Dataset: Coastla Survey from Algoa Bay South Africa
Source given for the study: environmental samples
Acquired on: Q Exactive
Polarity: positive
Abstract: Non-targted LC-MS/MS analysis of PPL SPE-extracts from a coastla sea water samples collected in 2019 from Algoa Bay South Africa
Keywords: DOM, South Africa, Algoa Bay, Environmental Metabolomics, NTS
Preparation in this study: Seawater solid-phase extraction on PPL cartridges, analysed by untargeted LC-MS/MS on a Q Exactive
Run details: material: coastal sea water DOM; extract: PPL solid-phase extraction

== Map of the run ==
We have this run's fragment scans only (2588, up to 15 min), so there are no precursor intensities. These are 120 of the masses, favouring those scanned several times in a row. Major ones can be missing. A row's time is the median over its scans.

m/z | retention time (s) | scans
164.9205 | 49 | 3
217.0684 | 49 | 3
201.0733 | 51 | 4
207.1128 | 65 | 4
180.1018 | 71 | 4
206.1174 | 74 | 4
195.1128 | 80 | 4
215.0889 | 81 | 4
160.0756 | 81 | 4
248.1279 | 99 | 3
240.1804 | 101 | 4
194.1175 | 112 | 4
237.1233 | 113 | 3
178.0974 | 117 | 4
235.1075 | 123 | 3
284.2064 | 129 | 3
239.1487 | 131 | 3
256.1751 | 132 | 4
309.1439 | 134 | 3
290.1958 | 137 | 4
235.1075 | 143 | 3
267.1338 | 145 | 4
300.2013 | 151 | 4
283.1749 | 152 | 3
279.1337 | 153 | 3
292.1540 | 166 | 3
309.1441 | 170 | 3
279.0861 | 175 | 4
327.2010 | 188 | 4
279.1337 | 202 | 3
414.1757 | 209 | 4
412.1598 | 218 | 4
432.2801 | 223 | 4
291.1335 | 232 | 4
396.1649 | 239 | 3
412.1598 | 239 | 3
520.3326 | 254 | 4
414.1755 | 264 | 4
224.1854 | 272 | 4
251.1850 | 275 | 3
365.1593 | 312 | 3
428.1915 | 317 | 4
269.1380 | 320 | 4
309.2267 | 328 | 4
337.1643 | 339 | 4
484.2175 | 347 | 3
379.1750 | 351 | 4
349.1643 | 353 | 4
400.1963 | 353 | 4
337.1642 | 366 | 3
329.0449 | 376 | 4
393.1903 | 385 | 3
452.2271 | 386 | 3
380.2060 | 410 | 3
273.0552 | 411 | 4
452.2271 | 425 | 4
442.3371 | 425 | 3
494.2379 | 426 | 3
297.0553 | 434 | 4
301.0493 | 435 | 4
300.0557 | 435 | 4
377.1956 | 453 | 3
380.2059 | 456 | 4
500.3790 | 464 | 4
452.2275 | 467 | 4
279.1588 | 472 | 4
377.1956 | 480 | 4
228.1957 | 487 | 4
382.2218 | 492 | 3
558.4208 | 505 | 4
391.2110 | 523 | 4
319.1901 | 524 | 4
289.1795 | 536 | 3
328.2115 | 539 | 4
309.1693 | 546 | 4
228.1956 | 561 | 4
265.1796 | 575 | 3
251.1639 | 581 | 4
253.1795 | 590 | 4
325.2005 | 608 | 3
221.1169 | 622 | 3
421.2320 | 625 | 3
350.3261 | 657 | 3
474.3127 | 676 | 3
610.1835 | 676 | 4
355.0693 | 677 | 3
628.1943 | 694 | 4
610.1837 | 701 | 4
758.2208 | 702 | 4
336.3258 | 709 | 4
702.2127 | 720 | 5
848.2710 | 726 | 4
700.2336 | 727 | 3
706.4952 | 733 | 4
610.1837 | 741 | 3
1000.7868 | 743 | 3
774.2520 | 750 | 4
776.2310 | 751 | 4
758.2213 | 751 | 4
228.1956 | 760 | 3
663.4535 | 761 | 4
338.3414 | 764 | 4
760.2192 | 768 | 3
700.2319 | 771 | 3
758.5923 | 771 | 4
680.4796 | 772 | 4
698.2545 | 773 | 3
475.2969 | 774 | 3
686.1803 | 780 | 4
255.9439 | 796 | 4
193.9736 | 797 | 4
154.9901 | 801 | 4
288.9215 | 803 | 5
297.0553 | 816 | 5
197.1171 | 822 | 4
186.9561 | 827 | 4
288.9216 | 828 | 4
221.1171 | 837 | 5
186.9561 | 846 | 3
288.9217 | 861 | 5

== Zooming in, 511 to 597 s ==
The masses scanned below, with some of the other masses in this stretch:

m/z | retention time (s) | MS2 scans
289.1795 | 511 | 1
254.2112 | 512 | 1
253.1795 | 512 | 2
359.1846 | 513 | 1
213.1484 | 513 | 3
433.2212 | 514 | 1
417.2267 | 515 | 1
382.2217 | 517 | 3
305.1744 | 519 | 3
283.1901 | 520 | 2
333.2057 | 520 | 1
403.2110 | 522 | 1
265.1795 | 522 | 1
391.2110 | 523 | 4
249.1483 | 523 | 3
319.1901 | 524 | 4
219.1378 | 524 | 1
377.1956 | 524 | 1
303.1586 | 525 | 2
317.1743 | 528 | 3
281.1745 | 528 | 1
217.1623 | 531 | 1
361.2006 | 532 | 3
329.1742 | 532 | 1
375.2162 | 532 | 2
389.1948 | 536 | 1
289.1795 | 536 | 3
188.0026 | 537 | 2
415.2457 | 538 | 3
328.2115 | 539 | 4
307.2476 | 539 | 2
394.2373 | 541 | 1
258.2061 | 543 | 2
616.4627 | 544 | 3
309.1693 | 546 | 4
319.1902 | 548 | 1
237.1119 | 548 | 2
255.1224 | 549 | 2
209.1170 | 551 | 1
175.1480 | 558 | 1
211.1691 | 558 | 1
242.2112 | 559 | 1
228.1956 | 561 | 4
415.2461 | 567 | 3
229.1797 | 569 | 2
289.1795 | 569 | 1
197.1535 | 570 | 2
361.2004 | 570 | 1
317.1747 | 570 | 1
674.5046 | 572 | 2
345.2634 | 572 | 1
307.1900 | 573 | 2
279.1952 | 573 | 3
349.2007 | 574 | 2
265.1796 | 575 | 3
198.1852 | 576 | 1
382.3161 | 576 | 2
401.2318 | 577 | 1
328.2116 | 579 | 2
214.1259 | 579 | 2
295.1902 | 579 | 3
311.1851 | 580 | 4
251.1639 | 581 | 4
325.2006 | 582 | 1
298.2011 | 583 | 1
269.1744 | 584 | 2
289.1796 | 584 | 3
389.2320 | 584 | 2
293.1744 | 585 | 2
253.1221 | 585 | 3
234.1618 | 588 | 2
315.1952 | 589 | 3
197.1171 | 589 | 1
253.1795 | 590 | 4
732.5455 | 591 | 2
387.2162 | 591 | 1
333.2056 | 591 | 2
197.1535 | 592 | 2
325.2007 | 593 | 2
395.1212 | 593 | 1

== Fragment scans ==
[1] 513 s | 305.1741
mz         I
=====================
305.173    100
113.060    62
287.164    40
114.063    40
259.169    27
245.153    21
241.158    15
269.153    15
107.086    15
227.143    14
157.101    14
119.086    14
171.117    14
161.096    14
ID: Neutral losses: H2O to 287.164, CH2O2 to 259.169, C2H4O2 to 245.153, CH2O2 + H2O to 241.158. Low-mass fragments fit 171.117 C13H15+, 157.101 C12H13+, 119.086 C9H11+, 113.060 C6H9O2+, 107.086 C8H11+.

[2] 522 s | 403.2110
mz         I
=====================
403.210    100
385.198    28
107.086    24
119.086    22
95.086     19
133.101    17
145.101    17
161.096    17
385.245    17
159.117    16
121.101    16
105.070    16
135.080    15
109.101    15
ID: The ion is C23H31O6+.
Peak assignments:
  403.210 = C23H31O6+ precursor
  161.096 = C11H13O+
  159.117 = C12H15+
  145.101 = C11H13+
  121.101 = C9H13+
  119.086 = C9H11+
  109.101 = C8H13+
  107.086 = C8H11+
  105.070 = C8H9+
  95.086 = C7H11+

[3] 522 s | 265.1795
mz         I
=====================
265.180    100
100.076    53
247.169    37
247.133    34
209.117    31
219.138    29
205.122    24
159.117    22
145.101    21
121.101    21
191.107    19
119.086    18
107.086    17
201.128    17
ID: The ion is C16H25O3+.
Peak assignments:
  265.180 = C16H25O3+ precursor
  247.169 = C16H23O2+ loss of H2O
  219.138 = C14H19O2+ loss of C2H6O
  209.117 = C12H17O3+ loss of C4H8
  205.122 = C13H17O2+ loss of C3H8O
  201.128 = C14H17O+
  191.107 = C12H15O2+ loss of C4H10O
  159.117 = C12H15+
  145.101 = C11H13+
  121.101 = C9H13+
  119.086 = C9H11+
  107.086 = C8H11+

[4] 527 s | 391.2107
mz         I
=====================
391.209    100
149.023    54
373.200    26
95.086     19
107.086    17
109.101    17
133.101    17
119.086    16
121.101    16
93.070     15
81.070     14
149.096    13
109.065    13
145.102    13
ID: Low-mass fragments fit 149.096 C10H13O+, 149.023 C8H5O3+, 145.102 C11H13+, 121.101 C9H13+, 119.086 C9H11+, 109.101 C8H13+, 109.065 C7H9O+, 107.086 C8H11+, 95.086 C7H11+, 93.070 C7H9+, 81.070 C6H9+. Possible markers: 149.023 (phthalate).

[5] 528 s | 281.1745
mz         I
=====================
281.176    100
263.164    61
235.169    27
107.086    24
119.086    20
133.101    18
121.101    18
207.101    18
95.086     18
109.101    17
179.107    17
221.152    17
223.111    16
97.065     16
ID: Likely formula C16H24O4 ([M+H]+, ion C16H25O4+).
Peak assignments:
  281.176 = C16H25O4+ precursor
  263.164 = C16H23O3+ loss of H2O
  179.107 = C11H15O2+
  121.101 = C9H13+
  119.086 = C9H11+
  109.101 = C8H13+
  107.086 = C8H11+
  97.065 = C6H9O+
  95.086 = C7H11+
Ranked candidates for C16H24O4 [M+H]+:
  CC1CCCC=CC2CC(O)CC2C(O)C=CC(=O)O1 16%
  COC1C2OC(OO)C=C2C(C)(C)C2CCC(C)=CC12 5%
  CC1CCC2C(C)C(=O)OC3CC4(C)CCC1C32OO4 4%
  other 75%

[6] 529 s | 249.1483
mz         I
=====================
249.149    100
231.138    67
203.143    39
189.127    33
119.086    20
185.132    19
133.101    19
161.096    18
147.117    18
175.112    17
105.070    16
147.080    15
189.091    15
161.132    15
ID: Likely formula C15H20O3 ([M+H]+, ion C15H21O3+). Class: Prenol lipids.
Peak assignments:
  249.149 = C15H21O3+ precursor
  231.138 = C15H19O2+ loss of H2O
  203.143 = C14H19O+ loss of CH2O2
  189.127 = C13H17O+ loss of C2H4O2
  189.091 = C12H13O2+ loss of C3H8O
  185.132 = C14H17+ loss of CH2O2 + H2O
  175.112 = C12H15O+ loss of C3H6O2
  161.132 = C12H17+ loss of C3H4O3
  161.096 = C11H13O+ loss of C4H8O2
  147.117 = C11H15+
  147.080 = C10H11O+
  119.086 = C9H11+
  105.070 = C8H9+

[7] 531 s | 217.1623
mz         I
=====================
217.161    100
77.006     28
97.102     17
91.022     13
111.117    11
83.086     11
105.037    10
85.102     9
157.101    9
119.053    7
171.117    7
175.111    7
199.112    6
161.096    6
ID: Ion formula probably C12H25OS+. This spectrum alone may not be enough to confirm it.
Peak assignments:
  217.161 = C12H25OS+ precursor
  119.053 = C5H11OS+ loss of C7H14
  111.117 = C8H15+
  105.037 = C4H9OS+
  97.102 = C7H13+
  91.022 = C3H7OS+
  85.102 = C6H13+
  83.086 = C6H11+
  77.006 = C2H5OS+

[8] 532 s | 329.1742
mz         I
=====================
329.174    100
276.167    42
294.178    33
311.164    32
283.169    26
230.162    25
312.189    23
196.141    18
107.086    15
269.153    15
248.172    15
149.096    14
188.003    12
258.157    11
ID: Ion formula probably C20H25O4+.
Peak assignments:
  329.174 = C20H25O4+ precursor
  311.164 = C20H23O3+ loss of H2O
  283.169 = C19H23O2+ loss of CH2O2
  269.153 = C18H21O2+ loss of C2H4O2
  149.096 = C10H13O+
  107.086 = C8H11+

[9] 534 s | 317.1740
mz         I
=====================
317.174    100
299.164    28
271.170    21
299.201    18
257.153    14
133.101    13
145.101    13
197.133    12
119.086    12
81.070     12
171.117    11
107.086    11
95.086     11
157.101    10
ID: Likely formula C19H24O4 ([M+H]+, ion C19H25O4+).
Peak assignments:
  317.174 = C19H25O4+ precursor
  299.164 = C19H23O3+ loss of H2O
  271.170 = C18H23O2+ loss of CH2O2
  257.153 = C17H21O2+ loss of C2H4O2
  197.133 = C15H17+
  171.117 = C13H15+
  157.101 = C12H13+
  145.101 = C11H13+
  119.086 = C9H11+
  107.086 = C8H11+
  95.086 = C7H11+
  81.070 = C6H9+

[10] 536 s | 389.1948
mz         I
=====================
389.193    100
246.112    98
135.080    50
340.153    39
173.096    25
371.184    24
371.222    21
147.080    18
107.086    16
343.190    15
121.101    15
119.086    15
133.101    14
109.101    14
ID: Neutral losses: CH2O2 to 343.190. Low-mass fragments fit 173.096 C12H13O+, 147.080 C10H11O+, 121.101 C9H13+, 119.086 C9H11+, 109.101 C8H13+, 107.086 C8H11+.

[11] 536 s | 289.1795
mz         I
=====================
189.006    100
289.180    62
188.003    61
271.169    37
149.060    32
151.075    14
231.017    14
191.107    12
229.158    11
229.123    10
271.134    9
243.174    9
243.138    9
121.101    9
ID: The ion is C18H25O3+.

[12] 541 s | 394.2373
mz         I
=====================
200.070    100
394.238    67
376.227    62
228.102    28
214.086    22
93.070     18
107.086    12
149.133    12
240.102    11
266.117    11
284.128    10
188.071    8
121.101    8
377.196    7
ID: Likely formula C25H31NO3 ([M+H]+, ion C25H32NO3+).
Peak assignments:
  394.238 = C25H32NO3+ precursor
  284.128 = C17H18NO3+
  240.102 = C15H14NO2+
  228.102 = C14H14NO2+
  214.086 = C13H12NO2+
  200.070 = C12H10NO2+
  188.071 = C11H10NO2+
  149.133 = C11H17+
  121.101 = C9H13+
  107.086 = C8H11+
  93.070 = C7H9+

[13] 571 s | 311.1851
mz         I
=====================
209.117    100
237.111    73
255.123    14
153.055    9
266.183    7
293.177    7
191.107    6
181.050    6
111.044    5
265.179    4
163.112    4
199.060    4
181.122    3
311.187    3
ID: Likely formula C17H26O5 ([M+H]+, ion C17H27O5+).
Peak assignments:
  311.187 = C17H27O5+ precursor
  255.123 = C13H19O5+ loss of C4H8
  209.117 = C12H17O3+
  191.107 = C12H15O2+
  181.050 = C9H9O4+
  153.055 = C8H9O3+
  111.044 = C6H7O2+

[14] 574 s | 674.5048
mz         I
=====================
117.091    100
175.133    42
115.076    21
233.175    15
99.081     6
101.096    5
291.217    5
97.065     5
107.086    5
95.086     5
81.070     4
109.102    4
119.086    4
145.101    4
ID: Tentatively PPG (11), CC(O)COC(C)COC(C)COC(C)COC(C)COC(C)COC(C)COC(C)COC(C)COC(C)COC(C)CO (C33H68O12, [M+NH4]+). Class: Organooxygen compounds.
Peak assignments:
  291.217 = C15H31O5+
  233.175 = C12H25O4+
  175.133 = C9H19O3+
  119.086 = C9H11+
  117.091 = C6H13O2+
  115.076 = C6H11O2+
  109.102 = C8H13+
  107.086 = C8H11+
  101.096 = C6H13O+
  99.081 = C6H11O+
  97.065 = C6H9O+
  95.086 = C7H11+
  81.070 = C6H9+
Ranked candidates for C33H68O12 [M+NH4]+:
  PPG (11), CC(O)COC(C)COC(C)COC(C)COC(C)COC(C)COC(C)COC(C)COC(C)COC(C)COC(C)CO 67%
  other 33%

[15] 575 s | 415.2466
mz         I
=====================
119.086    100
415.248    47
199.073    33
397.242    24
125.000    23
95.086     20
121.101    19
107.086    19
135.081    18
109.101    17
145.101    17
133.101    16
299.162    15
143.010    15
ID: Likely formula C25H34O5 ([M+H]+, ion C25H35O5+). This scan alone may not settle the call.
Peak assignments:
  415.248 = C25H35O5+ precursor
  145.101 = C11H13+
  121.101 = C9H13+
  119.086 = C9H11+
  109.101 = C8H13+
  107.086 = C8H11+
  95.086 = C7H11+

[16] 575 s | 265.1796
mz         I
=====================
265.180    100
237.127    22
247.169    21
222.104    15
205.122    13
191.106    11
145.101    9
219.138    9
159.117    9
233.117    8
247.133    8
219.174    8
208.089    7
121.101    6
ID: The ion is C16H25O3+.
Peak assignments:
  265.180 = C16H25O3+ precursor
  247.169 = C16H23O2+ loss of H2O
  219.138 = C14H19O2+ loss of C2H6O
  205.122 = C13H17O2+ loss of C3H8O
  191.106 = C12H15O2+ loss of C4H10O
  159.117 = C12H15+
  145.101 = C11H13+
  121.101 = C9H13+

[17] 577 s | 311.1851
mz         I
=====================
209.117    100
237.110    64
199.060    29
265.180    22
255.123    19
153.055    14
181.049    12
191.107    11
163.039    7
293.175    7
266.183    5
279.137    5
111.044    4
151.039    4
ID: Likely formula C17H26O5 ([M+H]+, ion C17H27O5+).
Peak assignments:
  293.175 = C17H25O4+ loss of H2O
  265.180 = C16H25O3+ loss of CH2O2
  255.123 = C13H19O5+ loss of C4H8
  209.117 = C12H17O3+
  199.060 = C9H11O5+
  191.107 = C12H15O2+
  181.049 = C9H9O4+
  163.039 = C9H7O3+
  153.055 = C8H9O3+
  151.039 = C8H7O3+
  111.044 = C6H7O2+

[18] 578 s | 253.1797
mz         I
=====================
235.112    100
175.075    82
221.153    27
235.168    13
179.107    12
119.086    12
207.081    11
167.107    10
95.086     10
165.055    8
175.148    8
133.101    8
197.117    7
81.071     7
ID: Likely formula C15H24O3 ([M+H]+, ion C15H25O3+). Some main peaks are unassigned, so the spectrum may be mixed.

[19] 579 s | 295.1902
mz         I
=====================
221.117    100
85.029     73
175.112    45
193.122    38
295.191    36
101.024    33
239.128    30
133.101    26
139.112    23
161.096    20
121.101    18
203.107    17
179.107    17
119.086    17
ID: Likely formula C17H26O4 ([M+H]+, ion C17H27O4+).
Peak assignments:
  295.191 = C17H27O4+ precursor
  239.128 = C13H19O4+ loss of C4H8
  221.117 = C13H17O3+ loss of C4H10O
  193.122 = C12H17O2+
  179.107 = C11H15O2+
  175.112 = C12H15O+
  161.096 = C11H13O+
  139.112 = C9H15O+
  121.101 = C9H13+
  119.086 = C9H11+
  101.024 = C4H5O3+
  85.029 = C4H5O2+

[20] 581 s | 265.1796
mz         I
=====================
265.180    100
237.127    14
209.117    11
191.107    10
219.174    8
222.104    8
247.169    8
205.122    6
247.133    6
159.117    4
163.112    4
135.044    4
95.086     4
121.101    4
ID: The ion is C16H25O3+.
Peak assignments:
  265.180 = C16H25O3+ precursor
  247.169 = C16H23O2+ loss of H2O
  219.174 = C15H23O+ loss of CH2O2
  209.117 = C12H17O3+ loss of C4H8
  205.122 = C13H17O2+ loss of C3H8O
  191.107 = C12H15O2+ loss of C4H10O
  163.112 = C11H15O+
  159.117 = C12H15+
  135.044 = C8H7O2+
  121.101 = C9H13+
  95.086 = C7H11+

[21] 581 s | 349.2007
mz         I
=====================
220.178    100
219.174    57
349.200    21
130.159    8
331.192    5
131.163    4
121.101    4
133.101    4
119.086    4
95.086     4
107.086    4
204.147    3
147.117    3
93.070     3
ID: Likely formula C20H28O5 ([M+H]+, ion C20H29O5+). Some main peaks are unassigned, so the spectrum may be mixed.

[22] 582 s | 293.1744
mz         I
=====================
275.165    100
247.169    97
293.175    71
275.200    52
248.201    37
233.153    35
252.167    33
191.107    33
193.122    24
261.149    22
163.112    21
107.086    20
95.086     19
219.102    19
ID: Likely formula C17H24O4 ([M+H]+, ion C17H25O4+).
Peak assignments:
  293.175 = C17H25O4+ precursor
  275.165 = C17H23O3+ loss of H2O
  261.149 = C16H21O3+ loss of CH4O
  247.169 = C16H23O2+ loss of CH2O2
  233.153 = C15H21O2+ loss of C2H4O2
  219.102 = C13H15O3+ loss of C4H10O
  193.122 = C12H17O2+
  191.107 = C12H15O2+
  163.112 = C11H15O+
  107.086 = C8H11+
  95.086 = C7H11+

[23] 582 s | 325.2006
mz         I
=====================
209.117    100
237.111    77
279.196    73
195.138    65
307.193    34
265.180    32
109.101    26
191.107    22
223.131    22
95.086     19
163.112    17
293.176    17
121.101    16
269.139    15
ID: Likely formula C18H28O5 ([M+H]+, ion C18H29O5+).
Peak assignments:
  293.176 = C17H25O4+ loss of CH4O
  279.196 = C17H27O3+ loss of CH2O2
  269.139 = C14H21O5+ loss of C4H8
  265.180 = C16H25O3+ loss of C2H4O2
  209.117 = C12H17O3+
  195.138 = C12H19O2+
  191.107 = C12H15O2+
  163.112 = C11H15O+
  121.101 = C9H13+
  109.101 = C8H13+
  95.086 = C7H11+

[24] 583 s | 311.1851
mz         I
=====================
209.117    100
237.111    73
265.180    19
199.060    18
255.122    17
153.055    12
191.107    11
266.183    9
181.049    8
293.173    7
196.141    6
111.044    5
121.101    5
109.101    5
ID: Likely formula C17H26O5 ([M+H]+, ion C17H27O5+).
Peak assignments:
  265.180 = C16H25O3+ loss of CH2O2
  255.122 = C13H19O5+ loss of C4H8
  209.117 = C12H17O3+
  199.060 = C9H11O5+
  191.107 = C12H15O2+
  181.049 = C9H9O4+
  153.055 = C8H9O3+
  121.101 = C9H13+
  111.044 = C6H7O2+
  109.101 = C8H13+

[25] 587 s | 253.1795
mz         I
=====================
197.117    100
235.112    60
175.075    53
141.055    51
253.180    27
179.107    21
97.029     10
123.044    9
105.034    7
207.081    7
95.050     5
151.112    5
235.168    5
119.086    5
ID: Likely formula C15H24O3 ([M+H]+, ion C15H25O3+).
Peak assignments:
  253.180 = C15H25O3+ precursor
  197.117 = C11H17O3+ loss of C4H8
  179.107 = C11H15O2+ loss of C4H10O
  151.112 = C10H15O+
  141.055 = C7H9O3+
  123.044 = C7H7O2+
  119.086 = C9H11+
  105.034 = C7H5O+
  97.029 = C5H5O2+
  95.050 = C6H7O+

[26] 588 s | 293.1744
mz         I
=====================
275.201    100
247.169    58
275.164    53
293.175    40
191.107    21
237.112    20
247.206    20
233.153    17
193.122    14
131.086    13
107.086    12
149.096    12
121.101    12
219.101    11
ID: The ion is C17H25O4+. This scan alone may not settle the call.
Peak assignments:
  293.175 = C17H25O4+ precursor
  275.164 = C17H23O3+ loss of H2O
  247.169 = C16H23O2+ loss of CH2O2
  237.112 = C13H17O4+ loss of C4H8
  233.153 = C15H21O2+ loss of C2H4O2
  219.101 = C13H15O3+ loss of C4H10O
  193.122 = C12H17O2+
  191.107 = C12H15O2+
  149.096 = C10H13O+
  131.086 = C10H11+
  121.101 = C9H13+
  107.086 = C8H11+

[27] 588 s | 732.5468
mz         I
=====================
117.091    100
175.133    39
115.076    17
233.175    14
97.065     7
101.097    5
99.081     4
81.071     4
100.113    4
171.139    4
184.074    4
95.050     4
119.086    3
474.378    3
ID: Tentatively PPG (12), CC(O)COC(C)COC(C)COC(C)COC(C)COC(C)COC(C)COC(C)COC(C)COC(C)COC(C)COC(C)CO (C36H74O13, [M+NH4]+). Class: Organooxygen compounds.
Peak assignments:
  233.175 = C12H25O4+
  175.133 = C9H19O3+
  117.091 = C6H13O2+
  115.076 = C6H11O2+
  101.097 = C6H13O+
  99.081 = C6H11O+
  97.065 = C6H9O+
  81.071 = C6H9+
Ranked candidates for C36H74O13 [M+NH4]+:
  PPG (12), CC(O)COC(C)COC(C)COC(C)COC(C)COC(C)COC(C)COC(C)COC(C)COC(C)COC(C)COC(C)CO 67%
  OCCCOCCCOCCCOCCCOCCCOCCCOCCCOCCCOCCCOCCCOCCCOCCCO 5%
  other 28%

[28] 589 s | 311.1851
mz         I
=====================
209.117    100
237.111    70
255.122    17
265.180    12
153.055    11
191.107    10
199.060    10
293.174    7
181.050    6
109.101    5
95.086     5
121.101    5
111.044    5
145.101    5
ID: Likely formula C17H26O5 ([M+H]+, ion C17H27O5+).
Peak assignments:
  265.180 = C16H25O3+ loss of CH2O2
  255.122 = C13H19O5+ loss of C4H8
  209.117 = C12H17O3+
  199.060 = C9H11O5+
  191.107 = C12H15O2+
  181.050 = C9H9O4+
  153.055 = C8H9O3+
  145.101 = C11H13+
  121.101 = C9H13+
  111.044 = C6H7O2+
  109.101 = C8H13+
  95.086 = C7H11+

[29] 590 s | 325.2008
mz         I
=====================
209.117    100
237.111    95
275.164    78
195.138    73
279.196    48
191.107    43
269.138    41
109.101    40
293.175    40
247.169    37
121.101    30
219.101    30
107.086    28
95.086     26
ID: Likely formula C18H28O5 ([M+H]+, ion C18H29O5+).
Peak assignments:
  293.175 = C17H25O4+ loss of CH4O
  279.196 = C17H27O3+ loss of CH2O2
  275.164 = C17H23O3+
  269.138 = C14H21O5+ loss of C4H8
  247.169 = C16H23O2+ loss of C2H6O3
  209.117 = C12H17O3+
  195.138 = C12H19O2+
  191.107 = C12H15O2+
  121.101 = C9H13+
  109.101 = C8H13+
  107.086 = C8H11+
  95.086 = C7H11+

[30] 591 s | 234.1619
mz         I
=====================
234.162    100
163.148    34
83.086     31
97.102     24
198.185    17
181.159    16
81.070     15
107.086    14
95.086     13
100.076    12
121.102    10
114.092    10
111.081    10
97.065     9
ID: Ion formula probably C12H25ClNO+.
Peak assignments:
  234.162 = C12H25ClNO+ precursor
  198.185 = C12H24NO+ loss of HCl
  121.102 = C9H13+
  114.092 = C6H12NO+
  111.081 = C7H11O+
  107.086 = C8H11+
  100.076 = C5H10NO+
  97.102 = C7H13+
  97.065 = C6H9O+
  95.086 = C7H11+
  83.086 = C6H11+
  81.070 = C6H9+

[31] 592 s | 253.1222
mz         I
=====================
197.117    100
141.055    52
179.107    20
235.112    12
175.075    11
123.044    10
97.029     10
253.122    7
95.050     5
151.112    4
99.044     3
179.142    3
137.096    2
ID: Ion formula probably C17H17O2+. This spectrum alone may not be enough to confirm it. Some main peaks are unassigned, so the spectrum may be mixed.

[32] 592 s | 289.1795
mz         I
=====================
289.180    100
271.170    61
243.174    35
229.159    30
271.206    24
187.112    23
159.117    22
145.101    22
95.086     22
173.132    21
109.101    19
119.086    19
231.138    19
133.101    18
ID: The ion is C18H25O3+.
Peak assignments:
  289.180 = C18H25O3+ precursor
  271.170 = C18H23O2+ loss of H2O
  243.174 = C17H23O+ loss of CH2O2
  231.138 = C15H19O2+ loss of C3H6O
  229.159 = C16H21O+ loss of C2H4O2
  187.112 = C13H15O+
  173.132 = C13H17+
  159.117 = C12H15+
  145.101 = C11H13+
  119.086 = C9H11+
  109.101 = C8H13+
  95.086 = C7H11+

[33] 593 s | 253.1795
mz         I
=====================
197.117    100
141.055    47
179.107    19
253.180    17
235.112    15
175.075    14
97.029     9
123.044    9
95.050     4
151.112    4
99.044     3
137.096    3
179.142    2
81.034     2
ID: The ion is C15H25O3+.
Peak assignments:
  253.180 = C15H25O3+ precursor
  197.117 = C11H17O3+ loss of C4H8
  179.107 = C11H15O2+ loss of C4H10O
  141.055 = C7H9O3+
  123.044 = C7H7O2+
  97.029 = C5H5O2+

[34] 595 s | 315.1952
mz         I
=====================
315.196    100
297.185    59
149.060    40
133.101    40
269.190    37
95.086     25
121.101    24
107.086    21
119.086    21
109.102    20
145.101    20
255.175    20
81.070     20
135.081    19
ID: Level 3: related to the [M+H-2H2O]+ ion of 7-hydroxy-10-(hydroxymethyl)-4,8,11,15-tetramethylbicyclo[11.2.0]pentadeca-4,8,14-trien-6-one, CC1=CC(=O)C(O)C(C)=CC(CO)C(C)CC2C=C(C)C2CC1, with +O2 (+31.9898 Da). Ion formula C20H27O3+. The formula is firmer than the structure.
Peak assignments:
  315.196 = C20H27O3+ precursor
  297.185 = C20H25O2+ loss of H2O
  145.101 = C11H13+
  121.101 = C9H13+
  119.086 = C9H11+
  109.102 = C8H13+
  107.086 = C8H11+
  95.086 = C7H11+
  81.070 = C6H9+

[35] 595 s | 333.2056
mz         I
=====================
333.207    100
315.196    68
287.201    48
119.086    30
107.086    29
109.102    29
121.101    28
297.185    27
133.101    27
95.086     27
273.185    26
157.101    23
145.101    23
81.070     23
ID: Level 3: related to the [M+H-2H2O]+ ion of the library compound, CC1CCC2(CO)C(C(=O)O)=CCCC2C1(C)CCC(CO)CCO, with +O -H2 (+13.9793 Da). That gives C20H29O4+. The formula is firmer than the structure.
Peak assignments:
  333.207 = C20H29O4+ precursor
  315.196 = C20H27O3+ loss of H2O
  297.185 = C20H25O2+ loss of 2 H2O
  287.201 = C19H27O2+ loss of CH2O2
  157.101 = C12H13+
  145.101 = C11H13+
  121.101 = C9H13+
  119.086 = C9H11+
  109.102 = C8H13+
  107.086 = C8H11+
  95.086 = C7H11+
  81.070 = C6H9+

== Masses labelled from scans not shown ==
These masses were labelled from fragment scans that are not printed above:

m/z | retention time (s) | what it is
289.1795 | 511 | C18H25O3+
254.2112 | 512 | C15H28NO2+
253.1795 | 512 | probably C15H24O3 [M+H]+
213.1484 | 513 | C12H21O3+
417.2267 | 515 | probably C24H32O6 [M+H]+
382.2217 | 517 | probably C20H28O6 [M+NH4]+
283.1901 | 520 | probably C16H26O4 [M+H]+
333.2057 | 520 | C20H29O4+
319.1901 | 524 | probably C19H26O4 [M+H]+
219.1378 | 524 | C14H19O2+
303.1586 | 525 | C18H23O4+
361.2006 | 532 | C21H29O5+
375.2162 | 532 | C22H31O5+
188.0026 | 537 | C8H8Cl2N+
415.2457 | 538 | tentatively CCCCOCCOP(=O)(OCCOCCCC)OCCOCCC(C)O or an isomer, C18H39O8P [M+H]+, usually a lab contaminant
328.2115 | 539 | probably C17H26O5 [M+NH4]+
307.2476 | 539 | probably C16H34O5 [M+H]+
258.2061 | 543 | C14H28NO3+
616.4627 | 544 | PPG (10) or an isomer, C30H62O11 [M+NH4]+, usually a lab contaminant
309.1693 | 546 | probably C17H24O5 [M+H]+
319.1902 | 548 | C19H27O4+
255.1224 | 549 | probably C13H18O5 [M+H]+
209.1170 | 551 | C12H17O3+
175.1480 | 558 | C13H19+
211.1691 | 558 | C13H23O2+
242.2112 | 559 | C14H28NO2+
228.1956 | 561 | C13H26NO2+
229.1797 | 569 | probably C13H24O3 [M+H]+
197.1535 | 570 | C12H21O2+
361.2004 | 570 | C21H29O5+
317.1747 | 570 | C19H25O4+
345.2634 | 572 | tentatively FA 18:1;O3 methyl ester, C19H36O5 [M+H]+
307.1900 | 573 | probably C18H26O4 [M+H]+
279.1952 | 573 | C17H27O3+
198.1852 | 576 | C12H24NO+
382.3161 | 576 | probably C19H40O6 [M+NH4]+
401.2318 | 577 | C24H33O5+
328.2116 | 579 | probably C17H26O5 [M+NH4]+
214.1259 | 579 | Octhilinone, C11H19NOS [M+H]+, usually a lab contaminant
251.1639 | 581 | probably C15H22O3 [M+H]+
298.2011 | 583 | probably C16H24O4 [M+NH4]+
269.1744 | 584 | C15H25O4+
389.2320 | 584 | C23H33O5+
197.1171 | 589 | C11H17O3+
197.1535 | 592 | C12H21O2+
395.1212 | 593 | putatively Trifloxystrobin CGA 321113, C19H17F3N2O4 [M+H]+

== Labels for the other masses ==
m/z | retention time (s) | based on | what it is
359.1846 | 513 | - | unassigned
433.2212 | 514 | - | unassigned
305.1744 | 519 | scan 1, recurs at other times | unassigned (perhaps background, or a peak's tail)
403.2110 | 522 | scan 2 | C23H31O6+
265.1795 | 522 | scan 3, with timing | probably [M+H-H2O]+ of the molecule that gives 283.1901 (C16H26O4)
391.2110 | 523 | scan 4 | unassigned
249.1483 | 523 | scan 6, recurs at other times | probably C15H20O3 [M+H]+ (perhaps background, or a peak's tail)
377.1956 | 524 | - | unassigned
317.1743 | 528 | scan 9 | probably C19H24O4 [M+H]+
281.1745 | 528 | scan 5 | probably C16H24O4 [M+H]+
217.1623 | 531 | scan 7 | tentatively C12H25OS+
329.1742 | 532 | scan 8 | tentatively C20H25O4+
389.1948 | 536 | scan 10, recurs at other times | unassigned (perhaps background, or a peak's tail)
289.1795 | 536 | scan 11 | probably C18H25O3+
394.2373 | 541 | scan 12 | probably C25H31NO3 [M+H]+
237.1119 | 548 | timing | probably [M+H-H2O]+ of the molecule that gives 255.1224 (C13H18O5)
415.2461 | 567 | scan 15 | probably C25H34O5 [M+H]+
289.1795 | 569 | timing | probably [M+H-H2O]+ of the molecule that gives 307.1900 (C18H26O4)
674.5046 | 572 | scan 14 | tentatively PPG (11), C33H68O12 [M+NH4]+, usually a lab contaminant
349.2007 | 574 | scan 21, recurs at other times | probably C20H28O5 [M+H]+ (the spectrum may be mixed) (perhaps background, or a peak's tail)
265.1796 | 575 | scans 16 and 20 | C16H25O3+
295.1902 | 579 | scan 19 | probably C17H26O4 [M+H]+
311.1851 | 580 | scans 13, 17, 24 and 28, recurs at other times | probably C17H26O5 [M+H]+ (perhaps background, or a peak's tail)
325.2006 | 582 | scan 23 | probably C18H28O5 [M+H]+
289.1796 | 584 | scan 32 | C18H25O3+
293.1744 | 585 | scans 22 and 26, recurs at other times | probably C17H24O4 [M+H]+ (perhaps background, or a peak's tail)
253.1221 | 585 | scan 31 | tentatively C17H17O2+ (the spectrum may be mixed)
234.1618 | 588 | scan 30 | tentatively C12H25ClNO+
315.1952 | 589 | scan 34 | C20H27O3+
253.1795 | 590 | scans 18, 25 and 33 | probably C15H24O3 [M+H]+ (the spectrum may be mixed)
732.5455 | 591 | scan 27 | tentatively PPG (12), C36H74O13 [M+NH4]+, usually a lab contaminant
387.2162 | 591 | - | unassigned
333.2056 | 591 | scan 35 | C20H29O4+
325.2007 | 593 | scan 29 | probably C18H28O5 [M+H]+

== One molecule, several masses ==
- At 520 s, 2 masses probably come from one molecule, C16H26O4: 283.1901 [M+H]+ and 265.1795 [M+H-H2O]+.
- At 549 s, 2 masses probably come from one molecule, C13H18O5: 255.1224 [M+H]+ and 237.1119 [M+H-H2O]+.
- At 573 s, 2 masses probably come from one molecule, C18H26O4: 307.1900 [M+H]+ and 289.1795 [M+H-H2O]+.